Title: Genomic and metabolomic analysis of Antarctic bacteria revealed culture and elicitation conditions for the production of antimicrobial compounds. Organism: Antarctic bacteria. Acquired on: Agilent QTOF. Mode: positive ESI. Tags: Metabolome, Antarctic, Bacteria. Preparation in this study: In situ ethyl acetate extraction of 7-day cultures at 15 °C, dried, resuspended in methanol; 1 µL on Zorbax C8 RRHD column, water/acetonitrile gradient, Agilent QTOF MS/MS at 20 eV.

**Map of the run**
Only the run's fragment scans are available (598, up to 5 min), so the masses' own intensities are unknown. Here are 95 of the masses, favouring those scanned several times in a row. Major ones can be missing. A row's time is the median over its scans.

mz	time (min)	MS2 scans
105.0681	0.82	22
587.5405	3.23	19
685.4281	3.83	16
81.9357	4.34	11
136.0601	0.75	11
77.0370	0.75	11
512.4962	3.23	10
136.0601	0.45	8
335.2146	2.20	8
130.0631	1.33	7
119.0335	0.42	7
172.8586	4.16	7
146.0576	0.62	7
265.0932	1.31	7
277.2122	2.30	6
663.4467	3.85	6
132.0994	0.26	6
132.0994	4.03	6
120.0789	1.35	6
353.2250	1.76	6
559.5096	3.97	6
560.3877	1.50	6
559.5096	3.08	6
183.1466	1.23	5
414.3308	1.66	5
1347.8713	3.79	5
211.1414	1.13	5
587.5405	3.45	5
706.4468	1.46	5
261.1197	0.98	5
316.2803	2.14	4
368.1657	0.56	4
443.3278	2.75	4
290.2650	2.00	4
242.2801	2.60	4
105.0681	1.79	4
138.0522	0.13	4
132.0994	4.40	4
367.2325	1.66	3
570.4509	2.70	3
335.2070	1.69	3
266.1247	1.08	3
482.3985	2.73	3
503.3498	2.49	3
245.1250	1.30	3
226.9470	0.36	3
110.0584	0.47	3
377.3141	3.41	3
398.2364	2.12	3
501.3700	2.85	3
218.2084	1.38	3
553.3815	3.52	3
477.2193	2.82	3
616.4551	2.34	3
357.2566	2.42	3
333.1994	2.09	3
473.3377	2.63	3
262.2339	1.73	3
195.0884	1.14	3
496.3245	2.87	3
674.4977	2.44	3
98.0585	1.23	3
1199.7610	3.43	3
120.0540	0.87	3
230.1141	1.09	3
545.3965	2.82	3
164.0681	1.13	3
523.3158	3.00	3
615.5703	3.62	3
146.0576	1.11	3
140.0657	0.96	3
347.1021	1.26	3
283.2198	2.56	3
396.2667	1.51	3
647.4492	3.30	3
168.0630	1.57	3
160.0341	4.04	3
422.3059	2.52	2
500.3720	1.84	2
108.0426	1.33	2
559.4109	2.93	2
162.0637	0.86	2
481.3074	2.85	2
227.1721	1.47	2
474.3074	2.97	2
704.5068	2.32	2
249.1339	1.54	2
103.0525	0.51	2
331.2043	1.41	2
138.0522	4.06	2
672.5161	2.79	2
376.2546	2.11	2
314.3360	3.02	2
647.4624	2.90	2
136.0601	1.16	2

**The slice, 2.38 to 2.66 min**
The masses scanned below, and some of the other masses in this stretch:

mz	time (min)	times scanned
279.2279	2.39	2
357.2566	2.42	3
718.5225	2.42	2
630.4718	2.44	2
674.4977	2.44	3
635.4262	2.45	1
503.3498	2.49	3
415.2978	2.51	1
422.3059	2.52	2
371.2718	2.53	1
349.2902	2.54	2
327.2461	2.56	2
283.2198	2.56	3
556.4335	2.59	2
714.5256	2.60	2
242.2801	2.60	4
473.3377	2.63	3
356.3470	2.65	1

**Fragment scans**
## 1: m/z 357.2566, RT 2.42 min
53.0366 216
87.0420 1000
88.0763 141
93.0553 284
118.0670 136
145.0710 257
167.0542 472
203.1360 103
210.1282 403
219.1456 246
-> The ion is C18H38NaO5+. This ion alone may not settle the call. Some main peaks are unassigned, so the spectrum may be mixed.

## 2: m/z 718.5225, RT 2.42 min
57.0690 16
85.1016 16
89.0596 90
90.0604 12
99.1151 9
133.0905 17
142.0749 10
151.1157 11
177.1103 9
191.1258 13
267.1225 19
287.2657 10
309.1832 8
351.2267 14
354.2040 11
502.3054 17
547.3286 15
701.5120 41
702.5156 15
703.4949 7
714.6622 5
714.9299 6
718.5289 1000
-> Ion formula probably C35H76NO13+. This scan alone may not settle the call.
Annotated peaks:
  718.5289: C35H76NO13+ precursor
  547.3286: C24H51O13+
  354.2040: C22H28NO3+
  309.1832: C21H25O2+
  267.1225: C14H19O5+
  191.1258: C9H19O4+
  177.1103: C8H17O4+
  99.1151: C7H15+
  89.0596: C4H9O2+
  85.1016: C6H13+
  57.0690: C4H9+
Chance of each structure for C35H72O13 [M+NH4]+:
  CCCCCCCCCCCOCCOCCOCCOCCOCCOCCOCCOCCOCCOCCOCCOCCO (0.21)
  other (0.79)

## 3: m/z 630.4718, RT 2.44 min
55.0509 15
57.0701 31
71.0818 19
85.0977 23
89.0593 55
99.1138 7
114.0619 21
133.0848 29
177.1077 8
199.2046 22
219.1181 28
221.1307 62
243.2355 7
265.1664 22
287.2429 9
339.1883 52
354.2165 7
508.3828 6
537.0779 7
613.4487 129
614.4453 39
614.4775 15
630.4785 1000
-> The ion is C31H68NO11+. This scan alone may not settle the call.
Annotated peaks:
  630.4785: C31H68NO11+ precursor
  614.4453: C30H64NO11+ (CH4 lost)
  613.4487: C31H65O11+ (NH3 lost)
  221.1307: C17H17+
  219.1181: C17H15+
  199.2046: C13H27O+
  133.0848: C6H13O3+
  89.0593: C4H9O2+
  57.0701: C4H9+

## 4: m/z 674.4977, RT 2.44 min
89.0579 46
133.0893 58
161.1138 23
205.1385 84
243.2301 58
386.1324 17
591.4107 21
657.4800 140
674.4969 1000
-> Ion formula probably C33H72NO12+. This scan alone may not settle the call.
Annotated peaks:
  674.4969: C33H72NO12+ precursor
  657.4800: C33H69O12+ (NH3 lost)
  243.2301: C15H31O2+
  89.0579: C4H9O2+

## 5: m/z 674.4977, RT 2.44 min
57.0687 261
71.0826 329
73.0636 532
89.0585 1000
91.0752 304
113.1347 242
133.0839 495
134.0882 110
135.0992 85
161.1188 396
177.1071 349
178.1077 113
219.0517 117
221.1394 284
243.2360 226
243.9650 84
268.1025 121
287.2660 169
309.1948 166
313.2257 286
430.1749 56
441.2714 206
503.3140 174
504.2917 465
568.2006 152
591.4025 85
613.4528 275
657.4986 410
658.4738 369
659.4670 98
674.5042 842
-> Ion formula probably C33H72NO12+. This scan alone may not settle the call.
Annotated peaks:
  674.5042: C33H72NO12+ precursor
  658.4738: C32H68NO12+ (CH4 lost)
  613.4528: C31H65O11+ (C2H7NO lost)
  268.1025: C9H18NO8+
  221.1394: C10H21O5+
  133.0839: C6H13O3+
  91.0752: C4H11O2+
  89.0585: C4H9O2+
  73.0636: C4H9O+
  57.0687: C4H9+

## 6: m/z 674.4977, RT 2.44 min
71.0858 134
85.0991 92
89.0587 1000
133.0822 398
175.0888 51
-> Tentatively CCCCCCCCCCCOCCOCCOCCOCCOCCOCCOCCOCCOCCOCCOCCO or a related isomer (C33H68O12, [M+NH4]+).
Annotated peaks:
  89.0587: C4H9O2+
  71.0858: C5H11+

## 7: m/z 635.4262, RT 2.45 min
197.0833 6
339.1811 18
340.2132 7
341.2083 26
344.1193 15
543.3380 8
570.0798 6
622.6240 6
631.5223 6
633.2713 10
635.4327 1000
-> Ion formula probably C31H64NaO11+. This ion alone may not settle the call.

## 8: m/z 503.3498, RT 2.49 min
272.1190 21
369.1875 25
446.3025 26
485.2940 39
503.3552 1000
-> The ion is C25H52NaO8+. This ion alone may not settle the call.

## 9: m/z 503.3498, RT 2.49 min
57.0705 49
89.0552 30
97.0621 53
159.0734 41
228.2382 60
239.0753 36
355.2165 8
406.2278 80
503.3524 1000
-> Ion formula probably C25H52NaO8+. This ion alone may not settle the call.

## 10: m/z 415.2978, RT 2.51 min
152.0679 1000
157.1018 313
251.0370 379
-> C21H44NaO6+; most likely C21H44O6 as [M+Na]+. No structure assigned. Likely class: Organooxygen compounds. This ion alone may not settle the call.
Annotated peaks:
  157.1018: C12H13+

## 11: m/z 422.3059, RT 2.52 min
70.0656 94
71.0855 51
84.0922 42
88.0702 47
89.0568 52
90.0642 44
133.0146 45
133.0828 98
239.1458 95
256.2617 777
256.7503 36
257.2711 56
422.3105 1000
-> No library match. No formula scored well. By mass alone: 71.0855 C5H11+, 70.0656 C4H8N+.

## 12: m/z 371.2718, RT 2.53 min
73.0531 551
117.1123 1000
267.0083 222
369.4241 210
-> The ion is C19H40NaO5+. This ion alone may not settle the call.

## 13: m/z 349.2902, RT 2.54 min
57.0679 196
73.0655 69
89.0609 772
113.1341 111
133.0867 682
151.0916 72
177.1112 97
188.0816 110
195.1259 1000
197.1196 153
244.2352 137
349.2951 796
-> The ion is C19H41O5+. This scan alone may not settle the call.

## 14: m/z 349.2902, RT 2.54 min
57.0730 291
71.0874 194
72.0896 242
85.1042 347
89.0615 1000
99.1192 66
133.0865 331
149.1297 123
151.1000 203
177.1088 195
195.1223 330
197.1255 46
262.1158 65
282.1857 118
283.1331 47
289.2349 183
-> The ion is C19H41O5+. This scan alone may not settle the call. Some main peaks are unassigned, so the spectrum may be mixed.

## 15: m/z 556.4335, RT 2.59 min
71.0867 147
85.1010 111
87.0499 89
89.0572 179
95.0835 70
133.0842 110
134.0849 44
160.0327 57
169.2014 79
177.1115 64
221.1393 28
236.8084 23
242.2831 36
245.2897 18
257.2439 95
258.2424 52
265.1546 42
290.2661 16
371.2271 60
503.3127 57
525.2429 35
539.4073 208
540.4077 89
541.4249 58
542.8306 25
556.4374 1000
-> The ion is C28H62NO9+. This scan alone may not settle the call.

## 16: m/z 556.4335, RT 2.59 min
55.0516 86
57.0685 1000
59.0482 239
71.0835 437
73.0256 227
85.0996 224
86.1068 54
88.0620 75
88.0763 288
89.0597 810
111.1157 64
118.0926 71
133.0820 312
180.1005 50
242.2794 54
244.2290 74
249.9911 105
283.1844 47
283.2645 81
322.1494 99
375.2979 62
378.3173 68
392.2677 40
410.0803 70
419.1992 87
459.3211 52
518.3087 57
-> The ion is C28H62NO9+. Likely class: Organooxygen compounds. This scan alone may not settle the call.
Annotated peaks:
  378.3173: C20H44NO5+
  283.2645: C18H35O2+
  180.1005: C10H14NO2+
  111.1157: C8H15+
  89.0597: C4H9O2+
  85.0996: C6H13+
  59.0482: C3H7O+
  57.0685: C4H9+

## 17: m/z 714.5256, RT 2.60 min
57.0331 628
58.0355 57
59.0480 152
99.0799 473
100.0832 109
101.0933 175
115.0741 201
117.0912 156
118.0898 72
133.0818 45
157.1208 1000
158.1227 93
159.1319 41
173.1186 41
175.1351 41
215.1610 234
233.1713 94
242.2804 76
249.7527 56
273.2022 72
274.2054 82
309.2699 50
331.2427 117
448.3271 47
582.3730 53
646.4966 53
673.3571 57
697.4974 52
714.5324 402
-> Ion formula probably C36H76NO12+.
Annotated peaks:
  714.5324: C36H76NO12+ precursor
  331.2427: C25H31+
  157.1208: C9H17O2+
  117.0912: C6H13O2+
  115.0741: C6H11O2+
  99.0799: C6H11O+
  59.0480: C3H7O+
  57.0331: C3H5O+
Chance of each structure for C36H72O12 [M+NH4]+:
  C=CCOCC(C)OCC(C)OCC(C)OCC(C)OCC(C)OCC(C)OCC(C)OCC(C)OCC(C)OCC(C)OCC(C)O (in silico) (0.14)
  other (0.86)

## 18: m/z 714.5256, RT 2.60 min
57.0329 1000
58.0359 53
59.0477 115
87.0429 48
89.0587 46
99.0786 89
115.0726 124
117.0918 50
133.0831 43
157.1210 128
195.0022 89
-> Ion formula probably C36H76NO12+.
Annotated peaks:
  157.1210: C9H17O2+
  117.0918: C6H13O2+
  99.0786: C6H11O+
  89.0587: C4H9O2+
  87.0429: C4H7O2+
  59.0477: C3H7O+
  57.0329: C3H5O+
Chance of each structure for C36H72O12 [M+NH4]+:
  C=CCOCC(C)OCC(C)OCC(C)OCC(C)OCC(C)OCC(C)OCC(C)OCC(C)OCC(C)OCC(C)OCC(C)O (in silico) (0.14)
  other (0.86)

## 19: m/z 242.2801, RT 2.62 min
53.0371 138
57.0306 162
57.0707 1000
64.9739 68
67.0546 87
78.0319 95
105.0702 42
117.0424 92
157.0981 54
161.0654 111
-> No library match. No formula scored well.

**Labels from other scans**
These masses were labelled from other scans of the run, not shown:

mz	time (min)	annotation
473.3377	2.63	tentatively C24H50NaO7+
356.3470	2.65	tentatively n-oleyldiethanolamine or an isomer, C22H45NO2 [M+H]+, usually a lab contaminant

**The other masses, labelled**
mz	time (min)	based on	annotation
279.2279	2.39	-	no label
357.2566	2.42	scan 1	probably C18H38NaO5+ (the spectrum may be mixed)
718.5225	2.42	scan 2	tentatively C35H76NO13+
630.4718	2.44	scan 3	probably C31H68NO11+
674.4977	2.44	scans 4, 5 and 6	tentatively CCCCCCCCCCCOCCOCCOCCOCCOCCOCCOCCOCCOCCOCCOCCO or an isomer, C33H68O12 [M+NH4]+, usually a lab contaminant
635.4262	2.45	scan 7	tentatively C31H64NaO11+
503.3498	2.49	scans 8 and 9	probably C25H52NaO8+
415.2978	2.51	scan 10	probably C21H44O6 [M+Na]+
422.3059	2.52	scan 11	no label
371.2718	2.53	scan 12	probably C19H40NaO5+
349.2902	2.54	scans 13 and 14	probably C19H41O5+
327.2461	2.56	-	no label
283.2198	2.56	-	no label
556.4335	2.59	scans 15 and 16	probably C28H62NO9+
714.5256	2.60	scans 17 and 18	tentatively C36H76NO12+
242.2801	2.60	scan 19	no label